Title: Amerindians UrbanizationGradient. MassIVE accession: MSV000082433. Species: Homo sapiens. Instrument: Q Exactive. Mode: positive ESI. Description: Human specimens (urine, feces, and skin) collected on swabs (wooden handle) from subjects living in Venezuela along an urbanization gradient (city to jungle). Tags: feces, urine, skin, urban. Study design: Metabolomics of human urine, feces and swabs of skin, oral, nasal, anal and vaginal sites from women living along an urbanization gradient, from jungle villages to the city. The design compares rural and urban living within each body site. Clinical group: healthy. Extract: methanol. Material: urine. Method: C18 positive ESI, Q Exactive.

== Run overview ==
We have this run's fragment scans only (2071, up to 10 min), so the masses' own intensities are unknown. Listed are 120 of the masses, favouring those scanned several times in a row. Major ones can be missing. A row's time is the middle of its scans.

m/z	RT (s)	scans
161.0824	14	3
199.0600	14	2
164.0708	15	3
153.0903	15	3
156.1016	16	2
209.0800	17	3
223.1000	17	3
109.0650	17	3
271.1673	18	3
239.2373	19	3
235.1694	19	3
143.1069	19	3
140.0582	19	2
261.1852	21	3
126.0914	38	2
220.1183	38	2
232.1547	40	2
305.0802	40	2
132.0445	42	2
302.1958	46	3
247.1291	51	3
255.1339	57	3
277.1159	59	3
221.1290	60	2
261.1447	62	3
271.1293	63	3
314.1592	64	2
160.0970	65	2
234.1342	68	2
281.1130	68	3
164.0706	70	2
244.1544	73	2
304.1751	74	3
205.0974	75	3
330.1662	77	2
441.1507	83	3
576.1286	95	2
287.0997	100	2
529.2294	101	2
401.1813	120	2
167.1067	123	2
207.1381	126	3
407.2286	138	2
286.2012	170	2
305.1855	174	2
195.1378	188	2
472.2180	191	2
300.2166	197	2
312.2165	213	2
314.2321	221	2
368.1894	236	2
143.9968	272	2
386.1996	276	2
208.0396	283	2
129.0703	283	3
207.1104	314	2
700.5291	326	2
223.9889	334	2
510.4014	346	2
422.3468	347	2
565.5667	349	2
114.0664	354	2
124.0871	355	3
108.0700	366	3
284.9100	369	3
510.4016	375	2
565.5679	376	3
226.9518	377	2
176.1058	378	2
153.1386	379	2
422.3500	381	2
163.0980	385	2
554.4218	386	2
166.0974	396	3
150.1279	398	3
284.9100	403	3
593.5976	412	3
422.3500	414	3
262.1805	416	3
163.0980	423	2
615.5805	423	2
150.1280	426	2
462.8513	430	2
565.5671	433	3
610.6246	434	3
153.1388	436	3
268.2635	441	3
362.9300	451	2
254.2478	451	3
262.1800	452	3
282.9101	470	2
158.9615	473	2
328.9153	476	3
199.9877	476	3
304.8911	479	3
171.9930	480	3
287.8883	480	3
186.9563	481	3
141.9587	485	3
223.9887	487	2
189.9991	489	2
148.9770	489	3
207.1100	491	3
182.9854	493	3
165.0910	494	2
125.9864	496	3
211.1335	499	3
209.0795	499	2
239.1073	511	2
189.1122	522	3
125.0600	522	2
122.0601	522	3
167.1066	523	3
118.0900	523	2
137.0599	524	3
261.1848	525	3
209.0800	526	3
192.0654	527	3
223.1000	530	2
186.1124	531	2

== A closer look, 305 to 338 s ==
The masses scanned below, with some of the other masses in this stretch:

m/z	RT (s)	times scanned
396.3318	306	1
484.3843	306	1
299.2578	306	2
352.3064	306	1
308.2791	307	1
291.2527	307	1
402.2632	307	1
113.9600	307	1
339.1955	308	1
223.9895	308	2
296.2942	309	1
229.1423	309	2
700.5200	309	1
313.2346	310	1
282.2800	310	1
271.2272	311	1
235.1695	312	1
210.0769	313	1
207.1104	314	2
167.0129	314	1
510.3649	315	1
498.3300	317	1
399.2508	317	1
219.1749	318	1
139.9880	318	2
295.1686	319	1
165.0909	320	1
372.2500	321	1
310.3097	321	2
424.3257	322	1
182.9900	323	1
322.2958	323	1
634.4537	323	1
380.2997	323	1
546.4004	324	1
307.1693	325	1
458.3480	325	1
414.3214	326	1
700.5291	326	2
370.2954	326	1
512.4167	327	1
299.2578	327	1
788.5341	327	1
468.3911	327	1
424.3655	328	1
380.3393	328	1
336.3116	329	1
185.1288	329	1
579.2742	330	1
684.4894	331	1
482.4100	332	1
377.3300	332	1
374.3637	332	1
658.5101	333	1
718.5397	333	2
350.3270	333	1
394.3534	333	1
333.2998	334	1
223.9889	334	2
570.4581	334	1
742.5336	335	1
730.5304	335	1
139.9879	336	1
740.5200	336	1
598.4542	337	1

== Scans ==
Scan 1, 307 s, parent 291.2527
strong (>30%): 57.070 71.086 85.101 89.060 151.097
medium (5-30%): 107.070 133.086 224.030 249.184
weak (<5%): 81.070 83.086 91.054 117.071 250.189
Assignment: [M+H]+ of C16H34O4; probably 2-[2-(2-decoxyethoxy)ethoxy]ethanol, CCCCCCCCCCOCCOCCOCCO or a near isomer. (p = 0.71).
Fragment ions:
- m/z 57.070 C4H9+
- m/z 71.086 C5H11+
- m/z 85.101 C6H13+
- m/z 107.070 C4H11O3+ (loss of C12H24O)
- m/z 151.097 C6H15O4+ (loss of C10H20)

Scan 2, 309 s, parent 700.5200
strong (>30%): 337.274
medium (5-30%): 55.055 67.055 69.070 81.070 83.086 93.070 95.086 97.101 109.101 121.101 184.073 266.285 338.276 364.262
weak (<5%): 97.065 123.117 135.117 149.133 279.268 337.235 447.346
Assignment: Fragments with one fitting formula: 121.101 C9H13+, 109.101 C8H13+, 97.101 C7H13+, 95.086 C7H11+, 93.070 C7H9+, 83.086 C6H11+, 81.070 C6H9+, 69.070 C5H9+, 67.055 C5H7+, 55.055 C4H7+.

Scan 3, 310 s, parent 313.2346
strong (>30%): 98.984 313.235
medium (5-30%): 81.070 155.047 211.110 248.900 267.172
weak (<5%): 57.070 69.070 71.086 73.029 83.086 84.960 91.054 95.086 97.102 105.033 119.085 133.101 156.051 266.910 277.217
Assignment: Appears at about the same time as scan 1, and the two masses fit one molecule, C16H34O4, as [M+H]+ there and [M+Na]+ here. So this ion is probably C16H34NaO4+.

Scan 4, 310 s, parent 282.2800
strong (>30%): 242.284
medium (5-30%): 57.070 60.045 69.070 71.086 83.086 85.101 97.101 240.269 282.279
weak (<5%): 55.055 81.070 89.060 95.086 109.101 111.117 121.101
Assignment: Tentative composition C18H36NO+. (p = 0.61).
Ranked candidates for C18H37NO2 [M+H-H2O]+:
- N-[(2S,3R)-3-hydroxyhexadecan-2-yl]acetamide, CCCCCCCCCCCCCC(O)C(C)NC(C)=O (0.08)
- N-(16-hydroxyhexadecyl)acetamide, CC(=O)NCCCCCCCCCCCCCCCCO (0.05)
- N-(1-hydroxyhexadecan-2-yl)acetamide, CCCCCCCCCCCCCCC(CO)NC(C)=O (0.03)
- other (0.84)
Fragment ions:
- m/z 57.070 C4H9+
- m/z 60.045 C2H6NO+
- m/z 69.070 C5H9+
- m/z 71.086 C5H11+
- m/z 83.086 C6H11+ (loss of C12H25NO)
- m/z 85.101 C6H13+ (loss of C12H23NO)
- m/z 95.086 C7H11+ (loss of C11H25NO)
- m/z 97.101 C7H13+ (loss of C11H23NO)
- m/z 240.269 C16H34N+ (loss of C2H2O)
- m/z 282.279 C18H36NO+ precursor

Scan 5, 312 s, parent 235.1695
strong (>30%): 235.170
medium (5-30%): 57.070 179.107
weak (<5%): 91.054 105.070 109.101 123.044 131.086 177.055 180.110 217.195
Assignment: [M+H]+ of C15H22O2; a weak lead is 3,5-Ditert-butyl-4-hydroxybenzaldehyde, CC(C)(C)c1cc(C=O)cc(C(C)(C)C)c1O or something close to it. (p = 0.58).
Ranked candidates for C15H22O2 [M+H]+:
- 3,5-Ditert-butyl-4-hydroxybenzaldehyde, CC(C)(C)c1cc(C=O)cc(C(C)(C)C)c1O (0.44)
- 3,5-Di-tert-butylsalicylaldehyde, CC(C)(C)c1cc(C=O)c(O)c(C(C)(C)C)c1 (0.06)
- other (0.50)
Fragment ions:
- m/z 57.070 C4H9+ (loss of C11H14O2)
- m/z 91.054 C7H7+ (loss of C8H16O2)
- m/z 123.044 C7H7O2+ (loss of C8H16)
- m/z 179.107 C11H15O2+ (loss of C4H8)
- m/z 235.170 C15H23O2+ precursor

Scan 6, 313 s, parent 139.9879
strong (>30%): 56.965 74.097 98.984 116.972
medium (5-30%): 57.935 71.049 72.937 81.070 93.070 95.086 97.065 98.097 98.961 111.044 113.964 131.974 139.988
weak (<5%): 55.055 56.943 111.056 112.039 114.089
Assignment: Reads as inorganic or metal-containing ion. A better scan would help confirm this. (p = 0.78)

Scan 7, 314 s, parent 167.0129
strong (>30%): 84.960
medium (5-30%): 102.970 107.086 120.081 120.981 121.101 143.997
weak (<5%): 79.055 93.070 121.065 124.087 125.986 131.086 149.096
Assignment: Reads as inorganic or metal-containing ion. (p = 0.80)

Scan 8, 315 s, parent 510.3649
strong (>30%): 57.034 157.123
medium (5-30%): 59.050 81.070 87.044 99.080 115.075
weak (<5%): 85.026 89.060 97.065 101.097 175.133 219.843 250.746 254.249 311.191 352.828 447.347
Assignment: Tentative composition C25H52NO9+. (p = 0.57).
Fragment ions:
- m/z 57.034 C3H5O+
- m/z 59.050 C3H7O+
- m/z 81.070 C6H9+
- m/z 87.044 C4H7O2+
- m/z 99.080 C6H11O+
- m/z 115.075 C6H11O2+
- m/z 157.123 C9H17O2+

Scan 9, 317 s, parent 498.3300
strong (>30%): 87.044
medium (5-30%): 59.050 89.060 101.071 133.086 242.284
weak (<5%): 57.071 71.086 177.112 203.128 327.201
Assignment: Tentative composition C23H48NO10+. A better scan would help confirm this. (p = 0.51).
Fragment ions:
- m/z 59.050 C3H7O+
- m/z 87.044 C4H7O2+
- m/z 89.060 C4H9O2+
- m/z 133.086 C6H13O3+
- m/z 242.284 C16H36N+

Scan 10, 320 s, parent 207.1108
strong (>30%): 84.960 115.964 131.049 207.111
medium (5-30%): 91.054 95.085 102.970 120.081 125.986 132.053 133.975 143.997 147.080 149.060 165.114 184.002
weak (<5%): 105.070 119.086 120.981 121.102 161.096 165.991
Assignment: Tentative composition C9H16N2NaO2+. This ion alone may not settle the call. Some main peaks are unassigned, so the spectrum may be mixed.

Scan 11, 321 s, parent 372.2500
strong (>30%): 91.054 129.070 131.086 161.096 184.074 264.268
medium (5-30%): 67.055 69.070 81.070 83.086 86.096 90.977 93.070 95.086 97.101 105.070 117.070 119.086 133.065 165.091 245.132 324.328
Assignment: Fragments with one fitting formula: 131.086 C10H11+, 129.070 C10H9+, 119.086 C9H11+, 117.070 C9H9+, 105.070 C8H9+, 97.101 C7H13+, 95.086 C7H11+, 93.070 C7H9+, 91.054 C7H7+, 86.096 C5H12N+, 83.086 C6H11+, 81.070 C6H9+, 69.070 C5H9+, 67.055 C5H7+. Possible markers: 91.054 (benzyl or tropylium).

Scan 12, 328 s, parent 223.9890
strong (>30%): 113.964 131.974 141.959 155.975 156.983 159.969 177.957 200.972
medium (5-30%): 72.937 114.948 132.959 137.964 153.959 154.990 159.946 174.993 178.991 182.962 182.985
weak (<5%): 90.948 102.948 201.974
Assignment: Reads as inorganic or metal-containing ion. (p = 0.80)

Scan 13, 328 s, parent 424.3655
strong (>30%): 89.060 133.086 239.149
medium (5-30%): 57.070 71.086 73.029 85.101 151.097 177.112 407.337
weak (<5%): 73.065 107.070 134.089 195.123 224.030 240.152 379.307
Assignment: [M+NH4]+ of C22H46O6; probably Laureth-5, CCCCCCCCCCCCOCCOCCOCCOCCOCCO or a near isomer. (p = 0.77). Class: Organooxygen compounds.
Ranked candidates for C22H46O6 [M+NH4]+:
- Laureth-5, CCCCCCCCCCCCOCCOCCOCCOCCOCCO (0.48)
- CCCCCCCCCCC(C)OCCOCCOCCOCCOCCO (0.17)
- CCCCCCCCCC(CC)OCCOCCOCCOCCOCCO (0.09)
- CCCCCCCC(CCCC)OCCOCCOCCOCCOCCO (0.04)
- other (0.22)
Fragment ions:
- m/z 57.070 C4H9+
- m/z 71.086 C5H11+
- m/z 73.029 C3H5O2+
- m/z 85.101 C6H13+
- m/z 151.097 C6H15O4+
- m/z 239.149 C10H23O6+ (loss of C12H27N)
- m/z 407.337 C22H47O6+ (loss of NH3)

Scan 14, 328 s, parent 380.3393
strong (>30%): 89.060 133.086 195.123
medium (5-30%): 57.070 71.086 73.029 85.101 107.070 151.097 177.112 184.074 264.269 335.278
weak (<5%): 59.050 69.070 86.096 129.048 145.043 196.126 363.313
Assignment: [M+NH4]+ of C20H42O5; probably 3,6,9,12-Tetraoxatetracosan-1-ol, CCCCCCCCCCCCOCCOCCOCCOCCO or a near isomer. (p = 0.78).
Fragment ions:
- m/z 57.070 C4H9+
- m/z 71.086 C5H11+
- m/z 73.029 C3H5O2+
- m/z 85.101 C6H13+
- m/z 107.070 C4H11O3+
- m/z 151.097 C6H15O4+
- m/z 195.123 C8H19O5+ (loss of C12H27N)
- m/z 264.269 C18H34N+
- m/z 335.278 C18H39O5+ (loss of C2H7N)
- m/z 363.313 C20H43O5+ (loss of NH3)

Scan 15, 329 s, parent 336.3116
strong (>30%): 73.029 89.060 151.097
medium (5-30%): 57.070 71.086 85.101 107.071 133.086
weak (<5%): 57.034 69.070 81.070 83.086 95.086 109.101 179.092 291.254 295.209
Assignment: [M+NH4]+ of C18H38O4; probably Triethylene Glycol Monododecyl Ether, CCCCCCCCCCCCOCCOCCOCCO or a near isomer. (p = 0.77).
Fragment ions:
- m/z 57.034 C3H5O+
- m/z 57.070 C4H9+
- m/z 71.086 C5H11+
- m/z 73.029 C3H5O2+
- m/z 85.101 C6H13+
- m/z 95.086 C7H11+
- m/z 107.071 C4H11O3+
- m/z 109.101 C8H13+
- m/z 151.097 C6H15O4+ (loss of C12H27N)

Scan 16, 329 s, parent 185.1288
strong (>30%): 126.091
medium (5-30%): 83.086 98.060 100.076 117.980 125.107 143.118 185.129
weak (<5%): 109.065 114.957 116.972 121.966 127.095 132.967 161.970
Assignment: Tentatively N-[3-(2-oxopyrrolidin-1-yl)propyl]acetamide, CC(=O)NCCCN1CCCC1=O (C9H16N2O2, [M+H]+). (p = 0.67).
Ranked candidates for C9H16N2O2 [M+H]+:
- N-[3-(2-oxopyrrolidin-1-yl)propyl]acetamide, CC(=O)NCCCN1CCCC1=O (0.67)
- other (0.33)
Fragment ions:
- m/z 83.086 C6H11+ (loss of C3H6N2O2)
- m/z 98.060 C5H8NO+ (loss of C4H9NO)
- m/z 100.076 C5H10NO+ (loss of C4H7NO)
- m/z 125.107 C7H13N2+ (loss of C2H4O2)
- m/z 126.091 C7H12NO+ (loss of C2H5NO)
- m/z 143.118 C7H15N2O+ (loss of C2H2O)
- m/z 185.129 C9H17N2O2+ precursor

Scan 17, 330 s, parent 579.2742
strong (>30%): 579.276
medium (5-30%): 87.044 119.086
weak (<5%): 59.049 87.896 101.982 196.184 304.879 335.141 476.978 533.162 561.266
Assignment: Losses from the precursor: H2O to 561.266. Fragments with one fitting formula: 119.086 C9H11+, 87.044 C4H7O2+, 59.049 C3H7O+. Candidate ion formulas, none certain: C29H43N2O8S+ 0.31.

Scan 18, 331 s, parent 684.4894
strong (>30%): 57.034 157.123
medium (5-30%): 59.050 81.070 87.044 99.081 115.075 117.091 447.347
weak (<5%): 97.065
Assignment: Tentative composition C34H70NO12+. (p = 0.79).
Fragment ions:
- m/z 57.034 C3H5O+
- m/z 59.050 C3H7O+
- m/z 81.070 C6H9+
- m/z 87.044 C4H7O2+
- m/z 99.081 C6H11O+
- m/z 115.075 C6H11O2+
- m/z 117.091 C6H13O2+
- m/z 157.123 C9H17O2+

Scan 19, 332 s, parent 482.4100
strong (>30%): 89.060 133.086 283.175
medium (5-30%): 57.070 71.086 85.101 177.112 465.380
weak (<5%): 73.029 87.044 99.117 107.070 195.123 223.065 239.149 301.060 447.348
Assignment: Fragments with one fitting formula: 133.086 C6H13O3+, 89.060 C4H9O2+, 85.101 C6H13+, 71.086 C5H11+, 57.070 C4H9+. Possible markers: 133.086 (polyethylene glycol unit), 89.060 (polyethylene glycol unit).

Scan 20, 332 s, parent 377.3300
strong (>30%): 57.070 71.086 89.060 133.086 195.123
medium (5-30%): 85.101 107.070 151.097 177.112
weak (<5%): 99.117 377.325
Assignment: Fragments with one fitting formula: 133.086 C6H13O3+, 107.070 C4H11O3+, 89.060 C4H9O2+, 85.101 C6H13+, 71.086 C5H11+, 57.070 C4H9+. Possible markers: 133.086 (polyethylene glycol unit), 89.060 (polyethylene glycol unit).

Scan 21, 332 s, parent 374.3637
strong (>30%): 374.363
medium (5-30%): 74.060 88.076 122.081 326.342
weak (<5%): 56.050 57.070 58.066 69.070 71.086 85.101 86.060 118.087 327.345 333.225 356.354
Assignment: [M+H]+ of C22H47NO3; a weak lead is N,N-bis(2-hydroxyethyl)octadecan-1-amine oxide, CCCCCCCCCCCCCCCCCC[N+]([O-])(CCO)CCO or something close to it. (p = 0.60). Class: Organonitrogen compounds.
Fragment ions:
- m/z 56.050 C3H6N+
- m/z 57.070 C4H9+
- m/z 58.066 C3H8N+
- m/z 71.086 C5H11+
- m/z 74.060 C3H8NO+
- m/z 85.101 C6H13+
- m/z 88.076 C4H10NO+
- m/z 118.087 C5H12NO2+
- m/z 122.081 C4H12NO3+
- m/z 326.342 C21H44NO+ (loss of CH4O2)
- m/z 356.354 C22H46NO2+ (loss of H2O)
- m/z 374.363 C22H48NO3+ precursor

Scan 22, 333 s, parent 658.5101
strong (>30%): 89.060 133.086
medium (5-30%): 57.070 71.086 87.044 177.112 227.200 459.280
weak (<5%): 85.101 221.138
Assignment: Ion C33H72NO11+, likely [M+NH4]+ of C33H68O11; structure open. (p = 0.77).
Ranked candidates for C33H68O11 [M+NH4]+:
- C13-Alcohol-10-ethoxylate, CCCCCCCCCCCCCOCCOCCOCCOCCOCCOCCOCCOCCOCCOCCO (0.23)
- CCCCCCCCCCCC(C)OCCOCCOCCOCCOCCOCCOCCOCCOCCOCCO (0.20)
- CC(C)CCCCCCCCCCOCCOCCOCCOCCOCCOCCOCCOCCOCCOCCO (0.05)
- other (0.52)
Fragment ions:
- m/z 57.070 C4H9+
- m/z 71.086 C5H11+
- m/z 87.044 C4H7O2+
- m/z 89.060 C4H9O2+
- m/z 133.086 C6H13O3+
- m/z 177.112 C8H17O4+
- m/z 227.200 C14H27O2+
- m/z 459.280 C20H43O11+ (loss of C13H29N)

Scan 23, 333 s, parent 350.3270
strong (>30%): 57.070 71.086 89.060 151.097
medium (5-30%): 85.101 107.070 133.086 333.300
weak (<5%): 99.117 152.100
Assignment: [M+NH4]+ of C19H40O4; a weak lead is 2-[2-(2-tridecoxyethoxy)ethoxy]ethanol, CCCCCCCCCCCCCOCCOCCOCCO or something close to it. (p = 0.59). Class: Organooxygen compounds.
Fragment ions:
- m/z 57.070 C4H9+
- m/z 71.086 C5H11+
- m/z 85.101 C6H13+
- m/z 107.070 C4H11O3+
- m/z 151.097 C6H15O4+ (loss of C13H29N)
- m/z 333.300 C19H41O4+ (loss of NH3)

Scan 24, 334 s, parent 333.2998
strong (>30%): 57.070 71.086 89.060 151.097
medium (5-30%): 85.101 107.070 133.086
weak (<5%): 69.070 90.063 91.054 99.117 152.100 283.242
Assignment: Appears at about the same time as scan 23, and together they fit one molecule, C19H40O4, as [M+NH4]+ there and [M+H]+ here. [M+H]+ of C19H40O4; a weak lead is 2-[2-(2-tridecoxyethoxy)ethoxy]ethanol, CCCCCCCCCCCCCOCCOCCOCCO or something close to it. (p = 0.65). Class: Organooxygen compounds.
Fragment ions:
- m/z 57.070 C4H9+
- m/z 71.086 C5H11+
- m/z 85.101 C6H13+
- m/z 107.070 C4H11O3+
- m/z 151.097 C6H15O4+ (loss of C13H26)

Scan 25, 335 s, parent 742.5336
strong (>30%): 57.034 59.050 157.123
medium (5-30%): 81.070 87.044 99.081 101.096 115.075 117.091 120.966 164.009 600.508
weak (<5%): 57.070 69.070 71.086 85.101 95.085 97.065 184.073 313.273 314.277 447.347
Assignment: Fragments with one fitting formula: 157.123 C9H17O2+, 101.096 C6H13O+, 99.081 C6H11O+, 87.044 C4H7O2+, 81.070 C6H9+, 59.050 C3H7O+, 57.034 C3H5O+.

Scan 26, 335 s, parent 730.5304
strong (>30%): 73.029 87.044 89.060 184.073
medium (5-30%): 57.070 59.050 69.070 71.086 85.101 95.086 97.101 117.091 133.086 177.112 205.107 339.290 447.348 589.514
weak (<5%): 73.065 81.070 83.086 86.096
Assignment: Fragments with one fitting formula: 117.091 C6H13O2+, 97.101 C7H13+, 95.086 C7H11+, 89.060 C4H9O2+, 87.044 C4H7O2+, 85.101 C6H13+, 73.029 C3H5O2+, 71.086 C5H11+, 69.070 C5H9+, 59.050 C3H7O+, 57.070 C4H9+. Possible markers: 89.060 (polyethylene glycol unit).

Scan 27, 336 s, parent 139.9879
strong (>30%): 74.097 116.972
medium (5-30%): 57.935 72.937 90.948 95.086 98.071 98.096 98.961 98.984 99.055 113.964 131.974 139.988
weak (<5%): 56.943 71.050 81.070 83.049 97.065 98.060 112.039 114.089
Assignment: Reads as inorganic or metal-containing ion. (p = 0.80)

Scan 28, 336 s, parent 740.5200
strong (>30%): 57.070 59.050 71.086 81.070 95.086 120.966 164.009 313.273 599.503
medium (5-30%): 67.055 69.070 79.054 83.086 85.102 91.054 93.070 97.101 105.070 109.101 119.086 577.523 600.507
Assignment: Ion C39H76NNaO8P+, likely [M+Na]+ of C39H76NO8P; structure open. (p = 0.82).
Fragment ions:
- m/z 57.070 C4H9+
- m/z 59.050 C3H7O+
- m/z 67.055 C5H7+
- m/z 69.070 C5H9+
- m/z 71.086 C5H11+
- m/z 79.054 C6H7+
- m/z 81.070 C6H9+
- m/z 83.086 C6H11+
- m/z 85.102 C6H13+
- m/z 91.054 C7H7+
- m/z 93.070 C7H9+
- m/z 95.086 C7H11+
- m/z 97.101 C7H13+
- m/z 105.070 C8H9+
- m/z 109.101 C8H13+
- m/z 119.086 C9H11+
- m/z 164.009 C2H8NNaO4P+
- m/z 313.273 C19H37O3+
- m/z 577.523 C37H69O4+ (loss of C2H7NNaO4P)
- m/z 599.503 C37H68NaO4+ (loss of C2H8NO4P)

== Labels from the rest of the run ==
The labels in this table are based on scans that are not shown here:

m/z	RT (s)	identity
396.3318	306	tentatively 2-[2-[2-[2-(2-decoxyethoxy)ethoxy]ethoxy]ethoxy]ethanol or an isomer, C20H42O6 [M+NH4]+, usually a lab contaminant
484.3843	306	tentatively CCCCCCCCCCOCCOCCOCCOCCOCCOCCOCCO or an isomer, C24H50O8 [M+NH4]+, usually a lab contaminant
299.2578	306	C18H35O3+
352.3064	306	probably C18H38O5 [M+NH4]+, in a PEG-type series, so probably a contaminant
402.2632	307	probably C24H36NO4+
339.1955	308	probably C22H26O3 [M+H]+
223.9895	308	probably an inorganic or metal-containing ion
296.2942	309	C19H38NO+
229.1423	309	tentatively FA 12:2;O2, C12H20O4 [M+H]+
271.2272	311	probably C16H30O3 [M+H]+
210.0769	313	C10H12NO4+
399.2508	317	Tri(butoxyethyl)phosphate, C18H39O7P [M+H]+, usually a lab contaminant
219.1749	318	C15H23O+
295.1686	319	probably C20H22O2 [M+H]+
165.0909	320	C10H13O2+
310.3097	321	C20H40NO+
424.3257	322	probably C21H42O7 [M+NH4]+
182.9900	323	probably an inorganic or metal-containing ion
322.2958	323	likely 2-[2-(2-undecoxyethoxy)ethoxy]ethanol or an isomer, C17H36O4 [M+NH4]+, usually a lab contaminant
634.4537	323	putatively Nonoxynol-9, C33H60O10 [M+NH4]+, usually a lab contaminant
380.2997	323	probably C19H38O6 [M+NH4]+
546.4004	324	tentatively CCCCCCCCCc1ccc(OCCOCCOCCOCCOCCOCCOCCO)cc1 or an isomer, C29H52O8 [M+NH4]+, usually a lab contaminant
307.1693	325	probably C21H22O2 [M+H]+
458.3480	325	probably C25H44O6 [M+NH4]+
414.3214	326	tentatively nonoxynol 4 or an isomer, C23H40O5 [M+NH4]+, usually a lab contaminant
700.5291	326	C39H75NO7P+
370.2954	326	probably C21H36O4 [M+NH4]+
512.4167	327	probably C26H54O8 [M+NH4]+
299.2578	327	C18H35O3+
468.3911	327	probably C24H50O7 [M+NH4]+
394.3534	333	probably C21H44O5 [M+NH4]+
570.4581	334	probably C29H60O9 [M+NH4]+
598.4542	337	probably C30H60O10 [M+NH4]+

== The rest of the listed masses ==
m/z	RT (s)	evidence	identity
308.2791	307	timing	probably [M+NH4]+ of the molecule that gives 291.2527 (likely 2-[2-(2-decoxyethoxy)ethoxy]ethanol or an isomer), usually a lab contaminant
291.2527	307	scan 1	likely 2-[2-(2-decoxyethoxy)ethoxy]ethanol or an isomer, C16H34O4 [M+H]+, usually a lab contaminant
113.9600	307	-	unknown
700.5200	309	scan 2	unknown
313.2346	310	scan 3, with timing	probably [M+Na]+ of the molecule that gives 291.2527 (likely 2-[2-(2-decoxyethoxy)ethoxy]ethanol or an isomer), usually a lab contaminant
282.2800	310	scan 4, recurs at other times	tentatively C18H36NO+ (perhaps background, or a peak's tail)
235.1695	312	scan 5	tentatively 3,5-Ditert-butyl-4-hydroxybenzaldehyde or an isomer, C15H22O2 [M+H]+, usually a lab contaminant
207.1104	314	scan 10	tentatively C9H16N2NaO2+ (the spectrum may be mixed)
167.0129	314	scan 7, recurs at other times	probably an inorganic or metal-containing ion (perhaps background, or a peak's tail)
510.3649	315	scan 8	tentatively C25H52NO9+
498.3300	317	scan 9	tentatively C23H48NO10+
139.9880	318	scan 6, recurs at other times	probably an inorganic or metal-containing ion (perhaps background, or a peak's tail)
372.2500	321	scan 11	unknown
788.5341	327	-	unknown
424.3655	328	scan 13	likely Laureth-5 or an isomer, C22H46O6 [M+NH4]+, usually a lab contaminant
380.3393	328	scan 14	likely 3,6,9,12-Tetraoxatetracosan-1-ol or an isomer, C20H42O5 [M+NH4]+, usually a lab contaminant
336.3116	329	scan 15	likely Triethylene Glycol Monododecyl Ether or an isomer, C18H38O4 [M+NH4]+, usually a lab contaminant
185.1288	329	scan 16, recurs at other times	tentatively N-[3-(2-oxopyrrolidin-1-yl)propyl]acetamide, C9H16N2O2 [M+H]+ (perhaps background, or a peak's tail)
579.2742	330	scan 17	unknown
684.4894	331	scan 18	tentatively C34H70NO12+
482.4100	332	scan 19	unknown
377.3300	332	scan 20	unknown
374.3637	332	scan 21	tentatively N,N-bis(2-hydroxyethyl)octadecan-1-amine oxide or an isomer, C22H47NO3 [M+H]+, usually a lab contaminant
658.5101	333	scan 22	probably C33H68O11 [M+NH4]+
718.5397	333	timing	probably [M+H]+ of the molecule that gives 740.5200 (C39H76NO8P)
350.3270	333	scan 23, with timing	probably [M+NH4]+ of the molecule that gives 333.2998 (tentatively 2-[2-(2-tridecoxyethoxy)ethoxy]ethanol or an isomer), usually a lab contaminant
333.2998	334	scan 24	tentatively 2-[2-(2-tridecoxyethoxy)ethoxy]ethanol or an isomer, C19H40O4 [M+H]+, usually a lab contaminant
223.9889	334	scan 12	probably an inorganic or metal-containing ion
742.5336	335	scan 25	unknown
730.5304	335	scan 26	unknown
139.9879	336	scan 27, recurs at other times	probably an inorganic or metal-containing ion (perhaps background, or a peak's tail)
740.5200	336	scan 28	probably C39H76NO8P [M+Na]+

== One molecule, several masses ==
- At 307 s, 3 masses probably come from one molecule, likely 2-[2-(2-decoxyethoxy)ethoxy]ethanol or an isomer (C16H34O4), usually a lab contaminant: 291.2527 [M+H]+, 313.2346 [M+Na]+ and 308.2791 [M+NH4]+.
- At 334 s, 2 masses probably come from one molecule, tentatively 2-[2-(2-tridecoxyethoxy)ethoxy]ethanol or an isomer (C19H40O4), usually a lab contaminant: 333.2998 [M+H]+ and 350.3270 [M+NH4]+.
- At 336 s, 2 masses probably come from one molecule, C39H76NO8P: 740.5200 [M+Na]+ and 718.5397 [M+H]+.